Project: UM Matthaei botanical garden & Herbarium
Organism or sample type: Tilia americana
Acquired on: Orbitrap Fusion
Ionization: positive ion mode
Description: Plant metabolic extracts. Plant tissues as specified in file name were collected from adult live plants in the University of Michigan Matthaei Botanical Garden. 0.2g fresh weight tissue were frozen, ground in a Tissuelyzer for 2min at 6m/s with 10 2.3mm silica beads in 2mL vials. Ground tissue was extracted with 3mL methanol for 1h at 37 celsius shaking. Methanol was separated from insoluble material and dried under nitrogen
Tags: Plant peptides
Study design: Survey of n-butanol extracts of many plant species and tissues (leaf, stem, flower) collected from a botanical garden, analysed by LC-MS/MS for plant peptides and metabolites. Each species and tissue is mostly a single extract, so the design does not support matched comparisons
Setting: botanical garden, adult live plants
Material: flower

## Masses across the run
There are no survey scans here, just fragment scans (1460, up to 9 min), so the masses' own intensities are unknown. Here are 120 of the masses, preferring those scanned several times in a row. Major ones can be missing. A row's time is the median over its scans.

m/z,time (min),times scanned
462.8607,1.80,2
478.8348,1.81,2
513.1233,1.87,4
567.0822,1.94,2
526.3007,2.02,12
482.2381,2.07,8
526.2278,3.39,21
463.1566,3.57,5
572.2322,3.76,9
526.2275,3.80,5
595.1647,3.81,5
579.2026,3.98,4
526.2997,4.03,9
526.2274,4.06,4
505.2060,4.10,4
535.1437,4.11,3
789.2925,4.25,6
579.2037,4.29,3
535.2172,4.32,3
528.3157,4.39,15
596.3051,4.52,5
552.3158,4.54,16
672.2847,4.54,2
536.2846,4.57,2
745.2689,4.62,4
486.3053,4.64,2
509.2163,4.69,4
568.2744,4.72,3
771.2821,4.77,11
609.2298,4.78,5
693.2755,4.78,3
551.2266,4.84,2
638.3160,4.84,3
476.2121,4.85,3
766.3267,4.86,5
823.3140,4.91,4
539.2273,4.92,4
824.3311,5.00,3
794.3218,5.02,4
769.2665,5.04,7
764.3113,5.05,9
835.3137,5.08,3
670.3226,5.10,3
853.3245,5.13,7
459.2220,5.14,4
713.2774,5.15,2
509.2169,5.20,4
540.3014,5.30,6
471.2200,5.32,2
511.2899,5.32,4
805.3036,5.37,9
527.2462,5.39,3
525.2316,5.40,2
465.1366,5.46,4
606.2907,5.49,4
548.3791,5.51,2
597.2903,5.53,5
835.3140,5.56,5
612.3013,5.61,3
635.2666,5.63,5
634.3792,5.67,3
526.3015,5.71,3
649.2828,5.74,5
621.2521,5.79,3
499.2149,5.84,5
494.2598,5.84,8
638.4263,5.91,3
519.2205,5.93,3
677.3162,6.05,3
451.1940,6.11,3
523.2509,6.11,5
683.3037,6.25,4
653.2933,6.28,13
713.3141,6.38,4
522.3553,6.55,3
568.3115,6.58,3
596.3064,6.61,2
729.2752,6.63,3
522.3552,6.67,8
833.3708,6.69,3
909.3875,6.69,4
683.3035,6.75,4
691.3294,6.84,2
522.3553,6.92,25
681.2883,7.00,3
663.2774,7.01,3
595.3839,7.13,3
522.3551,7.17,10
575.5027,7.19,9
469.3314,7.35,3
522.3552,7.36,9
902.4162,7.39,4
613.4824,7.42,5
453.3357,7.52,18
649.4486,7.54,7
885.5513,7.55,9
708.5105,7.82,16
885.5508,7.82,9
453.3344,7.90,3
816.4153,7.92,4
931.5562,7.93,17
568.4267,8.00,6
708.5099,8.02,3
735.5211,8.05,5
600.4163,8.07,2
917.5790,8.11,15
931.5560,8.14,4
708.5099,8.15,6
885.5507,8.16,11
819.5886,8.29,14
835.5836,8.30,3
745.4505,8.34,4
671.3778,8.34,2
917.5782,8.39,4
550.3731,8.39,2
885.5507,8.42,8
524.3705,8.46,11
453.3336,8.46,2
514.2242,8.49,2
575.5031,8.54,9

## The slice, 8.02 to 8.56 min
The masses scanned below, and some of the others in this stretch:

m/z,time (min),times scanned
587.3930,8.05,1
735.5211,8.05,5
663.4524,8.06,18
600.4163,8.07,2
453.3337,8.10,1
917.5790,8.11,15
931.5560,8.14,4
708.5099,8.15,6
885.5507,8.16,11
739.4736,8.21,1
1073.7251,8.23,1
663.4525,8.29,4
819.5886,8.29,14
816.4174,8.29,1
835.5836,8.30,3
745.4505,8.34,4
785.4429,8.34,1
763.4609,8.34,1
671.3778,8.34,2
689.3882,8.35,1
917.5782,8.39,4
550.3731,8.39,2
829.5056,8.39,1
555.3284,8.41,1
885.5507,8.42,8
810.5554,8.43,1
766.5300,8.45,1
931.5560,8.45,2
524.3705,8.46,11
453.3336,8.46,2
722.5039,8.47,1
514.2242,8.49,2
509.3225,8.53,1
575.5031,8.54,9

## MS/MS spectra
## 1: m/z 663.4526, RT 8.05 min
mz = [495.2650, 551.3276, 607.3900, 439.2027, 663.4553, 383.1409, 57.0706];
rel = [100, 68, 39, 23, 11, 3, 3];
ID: C42H63O4P, seen as [M+H]+. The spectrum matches Tris(2,4-di-tert-butylphenyl)phosphate, C(C)(C)(C)c1ccc(OP(=O)(Oc2ccc(C(C)(C)C)cc2C(C)(C)C)Oc2ccc(C(C)(C)C)cc2C(C)(C)C)c(C(C)(C)C)c1 (MSI level 2).
Peaks: 663.4553: C42H64O4P+ (precursor) | 607.3900: C38H56O4P+ (loss of C4H8) | 551.3276: C34H48O4P+ | 495.2650: C30H40O4P+ | 439.2027: C26H32O4P+ | 383.1409: C22H24O4P+

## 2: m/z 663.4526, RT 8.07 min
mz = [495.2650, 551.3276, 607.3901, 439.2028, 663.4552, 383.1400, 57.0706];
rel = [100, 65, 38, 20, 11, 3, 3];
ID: [M+H]+ of Tris(2,4-di-tert-butylphenyl)phosphate (C42H63O4P); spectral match. CC(C)(C)c1ccc(OP(=O)(Oc2ccc(C(C)(C)C)cc2C(C)(C)C)Oc2ccc(C(C)(C)C)cc2C(C)(C)C)c(C(C)(C)C)c1 No standard was run, so an isomer is possible.
Peaks: 663.4552: C42H64O4P+ (precursor) | 607.3901: C38H56O4P+ (loss of C4H8) | 551.3276: C34H48O4P+ | 495.2650: C30H40O4P+ | 439.2028: C26H32O4P+ | 383.1400: C22H24O4P+

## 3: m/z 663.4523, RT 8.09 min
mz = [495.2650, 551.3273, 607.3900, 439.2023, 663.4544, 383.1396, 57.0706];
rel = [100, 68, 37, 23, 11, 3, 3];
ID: [M+H]+, C42H63O4P, C(C)(C)(C)c1cc(C(C)(C)C)ccc1OP(=O)(Oc1ccc(C(C)(C)C)cc1C(C)(C)C)Oc1ccc(C(C)(C)C)cc1C(C)(C)C, Tris(2,4-di-tert-butylphenyl)phosphate [level 2] Stereochemistry is not determined.
Peaks: 663.4544: C42H64O4P+ (precursor) | 607.3900: C38H56O4P+ (loss of C4H8) | 551.3273: C34H48O4P+ | 495.2650: C30H40O4P+ | 439.2023: C26H32O4P+ | 383.1396: C22H24O4P+

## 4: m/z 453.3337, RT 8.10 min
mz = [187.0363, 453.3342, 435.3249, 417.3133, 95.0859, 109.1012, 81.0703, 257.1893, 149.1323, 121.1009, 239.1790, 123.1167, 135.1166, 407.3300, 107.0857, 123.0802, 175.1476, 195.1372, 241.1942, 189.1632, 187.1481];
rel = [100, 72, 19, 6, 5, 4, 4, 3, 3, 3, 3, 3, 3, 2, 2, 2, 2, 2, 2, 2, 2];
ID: Best ion formula, uncertain: C28H46NaO3+.
Peaks: 453.3342: C28H46NaO3+ (precursor) | 435.3249: C28H44NaO2+ (loss of H2O) | 187.0363: C9H8NaO3+ | 109.1012: C8H13+ | 95.0859: C7H11+

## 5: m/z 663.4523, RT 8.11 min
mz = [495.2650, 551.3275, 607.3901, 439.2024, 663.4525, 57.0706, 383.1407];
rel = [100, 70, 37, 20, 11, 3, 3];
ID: Neutral formula C42H63O4P ([M+H]+); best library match Tris(2,4-di-tert-butylphenyl)phosphate, SMILES CC(C)(C)c1ccc(OP(=O)(Oc2ccc(C(C)(C)C)cc2C(C)(C)C)Oc2ccc(C(C)(C)C)cc2C(C)(C)C)c(C(C)(C)C)c1. Regioisomers cannot be ruled out by MS2.
Peaks: 663.4525: C42H64O4P+ (precursor) | 607.3901: C38H56O4P+ (loss of C4H8) | 551.3275: C34H48O4P+ | 495.2650: C30H40O4P+ | 439.2024: C26H32O4P+ | 383.1407: C22H24O4P+

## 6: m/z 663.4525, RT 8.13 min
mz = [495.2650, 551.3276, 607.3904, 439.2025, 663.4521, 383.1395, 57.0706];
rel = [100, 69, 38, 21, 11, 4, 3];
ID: [M+H]+, C42H63O4P, CC(C)(C)c1ccc(OP(=O)(Oc2ccc(C(C)(C)C)cc2C(C)(C)C)Oc2ccc(C(C)(C)C)cc2C(C)(C)C)c(C(C)(C)C)c1, Tris(2,4-di-tert-butylphenyl)phosphate [level 2].
Peaks: 663.4521: C42H64O4P+ (precursor) | 607.3904: C38H56O4P+ (loss of C4H8) | 551.3276: C34H48O4P+ | 495.2650: C30H40O4P+ | 439.2025: C26H32O4P+ | 383.1395: C22H24O4P+

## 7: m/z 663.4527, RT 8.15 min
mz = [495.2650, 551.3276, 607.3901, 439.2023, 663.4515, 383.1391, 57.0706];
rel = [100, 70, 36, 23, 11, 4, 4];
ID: Neutral formula C42H63O4P ([M+H]+); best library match Tris(2,4-di-tert-butylphenyl)phosphate, SMILES CC(C)(C)c1ccc(OP(=O)(Oc2ccc(C(C)(C)C)cc2C(C)(C)C)Oc2ccc(C(C)(C)C)cc2C(C)(C)C)c(C(C)(C)C)c1.
Peaks: 663.4515: C42H64O4P+ (precursor) | 607.3901: C38H56O4P+ (loss of C4H8) | 551.3276: C34H48O4P+ | 495.2650: C30H40O4P+ | 439.2023: C26H32O4P+ | 383.1391: C22H24O4P+

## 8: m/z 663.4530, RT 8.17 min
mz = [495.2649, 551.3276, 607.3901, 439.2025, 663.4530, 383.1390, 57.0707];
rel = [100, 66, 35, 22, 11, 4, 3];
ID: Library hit: Tris(2,4-di-tert-butylphenyl)phosphate; C42H63O4P; [M+H]+; CC(C)(C)c1ccc(OP(=O)(Oc2ccc(C(C)(C)C)cc2C(C)(C)C)Oc2ccc(C(C)(C)C)cc2C(C)(C)C)c(C(C)(C)C)c1. Isomers are not excluded.
Peaks: 663.4530: C42H64O4P+ (precursor) | 607.3901: C38H56O4P+ (loss of C4H8) | 551.3276: C34H48O4P+ | 495.2649: C30H40O4P+ | 439.2025: C26H32O4P+ | 383.1390: C22H24O4P+

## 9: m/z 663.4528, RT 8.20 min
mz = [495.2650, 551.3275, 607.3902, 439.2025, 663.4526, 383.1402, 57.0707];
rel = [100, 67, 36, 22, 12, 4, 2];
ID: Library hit: Tris(2,4-di-tert-butylphenyl)phosphate; C42H63O4P; [M+H]+; CC(C)(C)c1ccc(OP(=O)(Oc2ccc(C(C)(C)C)cc2C(C)(C)C)Oc2ccc(C(C)(C)C)cc2C(C)(C)C)c(C(C)(C)C)c1. Stereochemistry is not determined.
Peaks: 663.4526: C42H64O4P+ (precursor) | 607.3902: C38H56O4P+ (loss of C4H8) | 551.3275: C34H48O4P+ | 495.2650: C30H40O4P+ | 439.2025: C26H32O4P+ | 383.1402: C22H24O4P+

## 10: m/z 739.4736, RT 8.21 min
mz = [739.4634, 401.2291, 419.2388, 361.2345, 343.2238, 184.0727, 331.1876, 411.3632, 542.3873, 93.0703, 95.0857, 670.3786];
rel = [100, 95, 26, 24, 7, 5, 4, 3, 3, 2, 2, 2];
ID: Formula candidates: C39H67N2O11+ 0.11.

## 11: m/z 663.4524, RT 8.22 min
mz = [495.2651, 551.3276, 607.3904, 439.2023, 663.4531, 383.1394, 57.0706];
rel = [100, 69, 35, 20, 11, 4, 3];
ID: Neutral formula C42H63O4P ([M+H]+); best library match Tris(2,4-di-tert-butylphenyl)phosphate, SMILES CC(C)(C)c1cc(C(C)(C)C)ccc1OP(=O)(Oc1ccc(C(C)(C)C)cc1C(C)(C)C)Oc1ccc(C(C)(C)C)cc1C(C)(C)C. Isomers are not excluded.
Peaks: 663.4531: C42H64O4P+ (precursor) | 607.3904: C38H56O4P+ (loss of C4H8) | 551.3276: C34H48O4P+ | 495.2651: C30H40O4P+ | 439.2023: C26H32O4P+ | 383.1394: C22H24O4P+

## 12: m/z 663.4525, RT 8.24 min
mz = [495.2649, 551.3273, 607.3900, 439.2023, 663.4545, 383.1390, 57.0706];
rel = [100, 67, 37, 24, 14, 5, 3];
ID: [M+H]+ of Tris(2,4-di-tert-butylphenyl)phosphate (C42H63O4P); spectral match. CC(C)(C)c1ccc(OP(=O)(Oc2ccc(C(C)(C)C)cc2C(C)(C)C)Oc2ccc(C(C)(C)C)cc2C(C)(C)C)c(C(C)(C)C)c1.
Peaks: 663.4545: C42H64O4P+ (precursor) | 607.3900: C38H56O4P+ (loss of C4H8) | 551.3273: C34H48O4P+ | 495.2649: C30H40O4P+ | 439.2023: C26H32O4P+

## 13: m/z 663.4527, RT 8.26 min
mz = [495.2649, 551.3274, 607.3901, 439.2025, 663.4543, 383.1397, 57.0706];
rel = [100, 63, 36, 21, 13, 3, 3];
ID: Level 2: Tris(2,4-di-tert-butylphenyl)phosphate | C42H63O4P | [M+H]+ | CC(C)(C)c1ccc(OP(=O)(Oc2ccc(C(C)(C)C)cc2C(C)(C)C)Oc2ccc(C(C)(C)C)cc2C(C)(C)C)c(C(C)(C)C)c1 A positional isomer or stereoisomer could give the same spectrum.
Peaks: 663.4543: C42H64O4P+ (precursor) | 607.3901: C38H56O4P+ (loss of C4H8) | 551.3274: C34H48O4P+ | 495.2649: C30H40O4P+ | 439.2025: C26H32O4P+ | 383.1397: C22H24O4P+

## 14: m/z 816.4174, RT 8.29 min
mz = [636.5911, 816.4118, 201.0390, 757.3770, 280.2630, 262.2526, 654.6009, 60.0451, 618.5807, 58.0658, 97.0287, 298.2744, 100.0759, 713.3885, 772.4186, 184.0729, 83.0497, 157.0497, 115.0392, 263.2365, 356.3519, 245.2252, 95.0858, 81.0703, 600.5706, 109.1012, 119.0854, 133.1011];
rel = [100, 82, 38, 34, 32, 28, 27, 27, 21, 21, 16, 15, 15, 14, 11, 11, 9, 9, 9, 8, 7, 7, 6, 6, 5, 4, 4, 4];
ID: Small ions: 115.0392 C5H7O3+, 100.0759 C5H10NO+, 97.0287 C5H5O2+, 95.0858 C7H11+, 83.0497 C5H7O+, 81.0703 C6H9+, 60.0451 C2H6NO+, 58.0658 C3H8N+.

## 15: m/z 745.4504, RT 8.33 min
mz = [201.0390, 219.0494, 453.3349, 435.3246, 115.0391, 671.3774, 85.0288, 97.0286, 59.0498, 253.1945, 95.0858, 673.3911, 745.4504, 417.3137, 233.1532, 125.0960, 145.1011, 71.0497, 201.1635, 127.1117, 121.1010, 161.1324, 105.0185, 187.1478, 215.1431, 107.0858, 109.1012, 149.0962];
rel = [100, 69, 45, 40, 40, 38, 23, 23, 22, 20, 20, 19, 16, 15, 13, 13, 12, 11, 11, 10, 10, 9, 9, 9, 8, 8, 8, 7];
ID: Formula candidates: C42H65O11+ 0.28; C35H70O14P+ 0.21. Small ions: 161.1324 C12H17+, 145.1011 C11H13+, 121.1010 C9H13+, 115.0391 C5H7O3+, 109.1012 C8H13+, 107.0858 C8H11+, 105.0185 C3H5O4+, 97.0286 C5H5O2+, 95.0858 C7H11+, 85.0288 C4H5O2+, 71.0497 C4H7O+, 59.0498 C3H7O+.

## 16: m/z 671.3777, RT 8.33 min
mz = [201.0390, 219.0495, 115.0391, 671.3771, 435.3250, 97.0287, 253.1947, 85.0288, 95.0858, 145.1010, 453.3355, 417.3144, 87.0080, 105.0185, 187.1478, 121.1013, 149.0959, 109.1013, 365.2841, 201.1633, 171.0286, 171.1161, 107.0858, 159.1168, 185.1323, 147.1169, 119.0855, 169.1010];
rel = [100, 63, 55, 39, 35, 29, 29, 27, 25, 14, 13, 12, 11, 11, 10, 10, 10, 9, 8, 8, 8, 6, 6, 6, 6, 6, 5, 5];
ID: Formula candidates: C38H55O10+ 0.50. Small ions: 171.1161 C13H15+, 169.1010 C13H13+, 159.1168 C12H15+, 147.1169 C11H15+, 145.1010 C11H13+, 121.1013 C9H13+, 119.0855 C9H11+, 115.0391 C5H7O3+, 109.1013 C8H13+, 107.0858 C8H11+, 105.0185 C3H5O4+, 97.0287 C5H5O2+, 95.0858 C7H11+, 87.0080 C3H3O3+, 85.0288 C4H5O2+.

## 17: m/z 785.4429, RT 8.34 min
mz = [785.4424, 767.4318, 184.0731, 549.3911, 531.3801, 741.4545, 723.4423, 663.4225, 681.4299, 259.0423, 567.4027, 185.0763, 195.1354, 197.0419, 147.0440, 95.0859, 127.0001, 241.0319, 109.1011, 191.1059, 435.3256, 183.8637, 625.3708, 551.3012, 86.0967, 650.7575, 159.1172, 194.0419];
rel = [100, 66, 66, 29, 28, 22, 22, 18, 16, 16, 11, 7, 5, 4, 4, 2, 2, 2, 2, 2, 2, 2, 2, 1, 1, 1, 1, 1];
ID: Losses from the precursor: H2O to 767.4318, CO2 to 741.4545.

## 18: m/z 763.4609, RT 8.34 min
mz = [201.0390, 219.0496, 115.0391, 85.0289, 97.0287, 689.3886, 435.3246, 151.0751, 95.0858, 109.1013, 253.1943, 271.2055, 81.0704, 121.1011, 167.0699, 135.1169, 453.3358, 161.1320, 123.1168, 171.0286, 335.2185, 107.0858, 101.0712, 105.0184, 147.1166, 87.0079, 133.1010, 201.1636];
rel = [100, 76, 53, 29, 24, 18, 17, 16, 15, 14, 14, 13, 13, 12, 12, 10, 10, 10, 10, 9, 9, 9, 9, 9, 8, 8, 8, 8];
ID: Best ion formula, uncertain: C42H67O12+. Class: Prenol lipids.
Peaks: 689.3886: C38H57O11+ (loss of C4H10O) | 453.3358: C30H45O3+ | 435.3246: C30H43O2+ | 271.2055: C19H27O+ | 253.1943: C19H25+ | 219.0496: C8H11O7+ | 201.1636: C15H21+ | 201.0390: C8H9O6+ | 171.0286: C7H7O5+ | 167.0699: C9H11O3+ | 161.1320: C12H17+ | 151.0751: C9H11O2+ | 147.1166: C11H15+ | 135.1169: C10H15+ | 133.1010: C10H13+ | 123.1168: C9H15+ | 121.1011: C9H13+ | 115.0391: C5H7O3+ | 109.1013: C8H13+ | 107.0858: C8H11+ | 105.0184: C3H5O4+ | 97.0287: C5H5O2+ | 95.0858: C7H11+ | 87.0079: C3H3O3+ | 85.0289: C4H5O2+ | 81.0704: C6H9+

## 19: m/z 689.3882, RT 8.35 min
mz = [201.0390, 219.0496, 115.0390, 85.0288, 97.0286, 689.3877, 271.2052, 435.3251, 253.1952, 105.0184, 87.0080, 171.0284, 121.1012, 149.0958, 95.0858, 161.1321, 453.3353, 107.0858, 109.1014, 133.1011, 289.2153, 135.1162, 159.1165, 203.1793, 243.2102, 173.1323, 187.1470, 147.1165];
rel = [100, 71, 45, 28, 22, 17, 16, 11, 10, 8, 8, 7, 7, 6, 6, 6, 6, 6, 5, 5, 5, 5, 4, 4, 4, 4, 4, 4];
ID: Best ion formula, uncertain: C38H57O11+.
Peaks: 689.3877: C38H57O11+ (precursor) | 453.3353: C30H45O3+ | 435.3251: C30H43O2+ | 289.2153: C19H29O2+ | 271.2052: C19H27O+ | 253.1952: C19H25+ | 243.2102: C18H27+ | 219.0496: C8H11O7+ | 203.1793: C15H23+ | 201.0390: C8H9O6+ | 173.1323: C13H17+ | 171.0284: C7H7O5+ | 161.1321: C12H17+ | 159.1165: C12H15+ | 149.0958: C10H13O+ | 135.1162: C10H15+ | 133.1011: C10H13+ | 121.1012: C9H13+ | 115.0390: C5H7O3+ | 109.1014: C8H13+ | 107.0858: C8H11+ | 105.0184: C3H5O4+ | 97.0286: C5H5O2+ | 95.0858: C7H11+ | 87.0080: C3H3O3+ | 85.0288: C4H5O2+

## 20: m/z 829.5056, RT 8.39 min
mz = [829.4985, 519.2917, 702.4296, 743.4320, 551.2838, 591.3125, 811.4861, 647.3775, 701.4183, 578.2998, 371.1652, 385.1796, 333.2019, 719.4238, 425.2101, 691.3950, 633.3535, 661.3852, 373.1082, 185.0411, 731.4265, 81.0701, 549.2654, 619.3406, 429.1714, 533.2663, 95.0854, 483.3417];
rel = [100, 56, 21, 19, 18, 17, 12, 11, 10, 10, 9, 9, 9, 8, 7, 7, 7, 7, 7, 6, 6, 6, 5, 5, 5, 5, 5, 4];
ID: Small ions: 95.0854 C7H11+, 81.0701 C6H9+.

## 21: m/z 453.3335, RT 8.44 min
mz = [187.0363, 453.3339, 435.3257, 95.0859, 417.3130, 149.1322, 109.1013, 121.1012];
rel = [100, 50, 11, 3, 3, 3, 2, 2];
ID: Best ion formula, uncertain: C28H46NaO3+.
Peaks: 453.3339: C28H46NaO3+ (precursor) | 435.3257: C28H44NaO2+ (loss of H2O) | 187.0363: C9H8NaO3+
Candidates for C28H46O3 [M+Na]+, with the chance of each: 18% Cc1cc(O)c(C=O)c2c1OC(C)(CCCC(C)CCCC(C)CCCC(C)C)CC2 | 10% CC1=C(C)C2=C(CCC(C)(CCCC(C)CCCC(C)CCCC(C)C)O2)C(=O)C1=O | 7% Cc1c(O)cc2c(c1C=O)OC(C)(CCCC(C)CCCC(C)CCCC(C)C)CC2 | 6% CC(=CCC1=C(O)C(C)=C(C)C(=O)C1=O)CCCC(C)CCCC(C)CCCC(C)C | 5% CC(=O)c1c(O)ccc2c1OC(C)(CCCC(C)CCCC(C)CCCC(C)C)CC2 | 54% none of these

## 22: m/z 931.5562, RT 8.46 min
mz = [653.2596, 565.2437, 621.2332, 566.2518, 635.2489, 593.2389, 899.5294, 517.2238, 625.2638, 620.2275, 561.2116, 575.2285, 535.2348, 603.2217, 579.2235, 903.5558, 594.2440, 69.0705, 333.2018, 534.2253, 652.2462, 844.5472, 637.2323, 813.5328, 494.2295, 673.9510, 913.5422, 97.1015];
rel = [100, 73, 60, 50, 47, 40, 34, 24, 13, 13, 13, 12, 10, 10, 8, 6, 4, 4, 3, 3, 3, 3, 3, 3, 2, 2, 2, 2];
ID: Best ion formula, uncertain: C56H75N4O8+.
Peaks: 899.5294: C55H71N4O7+ (loss of CH4O) | 653.2596: C36H37N4O8+ | 635.2489: C36H35N4O7+ | 625.2638: C35H37N4O7+ | 621.2332: C35H33N4O7+ | 620.2275: C37H34NO8+ | 603.2217: C35H31N4O6+ | 593.2389: C34H33N4O6+ | 579.2235: C33H31N4O6+ | 575.2285: C34H31N4O5+ | 565.2437: C33H33N4O5+ | 69.0705: C5H9+
Candidates for C56H74N4O8 [M+H]+, with the chance of each: 16% C=CC1=C(C)C2=NC1=CC1=NC(=C(CC)C1=CO)C=C1N=C3C(=C1C)C(=O)OC(OC)(C(=O)OC)C3=C1NC(=C2)C(C)C1CCC(=O)OCC=C(C)CCCC(C)CCCC(C)CCCC(C)C | 13% C=CC1=C(C)C2=NC1=CC1=NC(=C(CC)C1=CO)C=C1N=C(C(C(=O)OC)=C1C)C(C(=O)C(=O)OC)=C1NC(=C2)C(C)C1CCC(=O)OCC=C(C)CCCC(C)CCCC(C)CCCC(C)C | 71% none of these

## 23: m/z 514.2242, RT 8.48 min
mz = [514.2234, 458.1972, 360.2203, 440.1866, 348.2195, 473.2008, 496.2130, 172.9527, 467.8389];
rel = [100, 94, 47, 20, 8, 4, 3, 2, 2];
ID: Formula candidates: C26H37NNaO6S+ 0.20.

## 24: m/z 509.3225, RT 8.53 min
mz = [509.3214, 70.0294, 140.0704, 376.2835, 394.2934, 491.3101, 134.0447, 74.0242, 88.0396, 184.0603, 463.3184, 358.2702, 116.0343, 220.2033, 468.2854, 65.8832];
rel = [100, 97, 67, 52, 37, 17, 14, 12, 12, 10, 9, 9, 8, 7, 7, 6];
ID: Ion C27H45N2O7+, likely [M+H]+ of C27H44N2O7; structure open.
Peaks: 509.3214: C27H45N2O7+ (precursor) | 491.3101: C27H43N2O6+ (loss of H2O) | 463.3184: C26H43N2O5+ (loss of CH2O2) | 376.2835: C23H38NO3+ | 184.0603: C8H10NO4+ | 140.0704: C7H10NO2+ | 134.0447: C4H8NO4+ | 116.0343: C4H6NO3+ | 88.0396: C3H6NO2+ | 74.0242: C2H4NO2+ | 70.0294: C3H4NO+

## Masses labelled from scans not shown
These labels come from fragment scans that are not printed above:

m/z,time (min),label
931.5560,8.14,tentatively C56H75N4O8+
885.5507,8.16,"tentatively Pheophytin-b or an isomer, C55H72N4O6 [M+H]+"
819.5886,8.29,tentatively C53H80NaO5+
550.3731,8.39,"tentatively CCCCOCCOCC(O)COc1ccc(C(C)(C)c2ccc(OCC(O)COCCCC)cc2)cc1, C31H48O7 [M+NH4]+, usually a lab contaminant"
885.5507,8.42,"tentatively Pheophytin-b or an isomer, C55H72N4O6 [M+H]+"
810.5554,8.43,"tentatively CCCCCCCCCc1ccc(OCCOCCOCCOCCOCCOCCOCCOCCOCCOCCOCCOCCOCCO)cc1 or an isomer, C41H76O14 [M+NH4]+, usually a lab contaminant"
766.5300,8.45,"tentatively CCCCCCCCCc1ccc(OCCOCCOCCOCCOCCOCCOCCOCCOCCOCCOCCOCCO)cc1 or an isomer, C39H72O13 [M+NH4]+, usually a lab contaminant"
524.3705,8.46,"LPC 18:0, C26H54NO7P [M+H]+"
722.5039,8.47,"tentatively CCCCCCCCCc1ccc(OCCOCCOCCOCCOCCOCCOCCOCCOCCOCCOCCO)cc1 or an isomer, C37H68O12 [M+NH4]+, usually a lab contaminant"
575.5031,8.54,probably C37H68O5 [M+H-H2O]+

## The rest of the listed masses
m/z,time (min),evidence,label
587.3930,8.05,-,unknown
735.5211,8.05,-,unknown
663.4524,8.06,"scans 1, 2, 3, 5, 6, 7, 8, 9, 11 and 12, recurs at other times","putatively Tris(2,4-di-tert-butylphenyl)phosphate, C42H63O4P [M+H]+, usually a lab contaminant (perhaps background, or a peak's tail)"
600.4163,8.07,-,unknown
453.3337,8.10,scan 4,tentatively C28H46NaO3+
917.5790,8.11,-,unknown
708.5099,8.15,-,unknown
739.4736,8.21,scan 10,unknown
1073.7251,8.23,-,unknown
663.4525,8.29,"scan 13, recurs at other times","putatively Tris(2,4-di-tert-butylphenyl)phosphate, C42H63O4P [M+H]+, usually a lab contaminant (perhaps background, or a peak's tail)"
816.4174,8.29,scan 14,unknown
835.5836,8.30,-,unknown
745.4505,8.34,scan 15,unknown
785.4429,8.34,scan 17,unknown
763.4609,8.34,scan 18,tentatively C42H67O12+
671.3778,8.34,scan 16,unknown
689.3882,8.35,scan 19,tentatively C38H57O11+
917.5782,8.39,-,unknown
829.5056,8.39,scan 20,unknown
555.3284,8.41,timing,"probably [M+Na]+ of the molecule that gives 550.3731 (C31H48O7), usually a lab contaminant"
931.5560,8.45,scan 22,tentatively C56H75N4O8+
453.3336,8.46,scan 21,tentatively C28H46NaO3+
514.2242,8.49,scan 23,unknown
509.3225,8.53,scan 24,probably C27H44N2O7 [M+H]+

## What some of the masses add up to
- At 8.39 min, 2 masses probably come from one molecule, tentatively CCCCOCCOCC(O)COc1ccc(C(C)(C)c2ccc(OCC(O)COCCCC)cc2)cc1 (C31H48O7), usually a lab contaminant: 550.3731 [M+NH4]+ and 555.3284 [M+Na]+.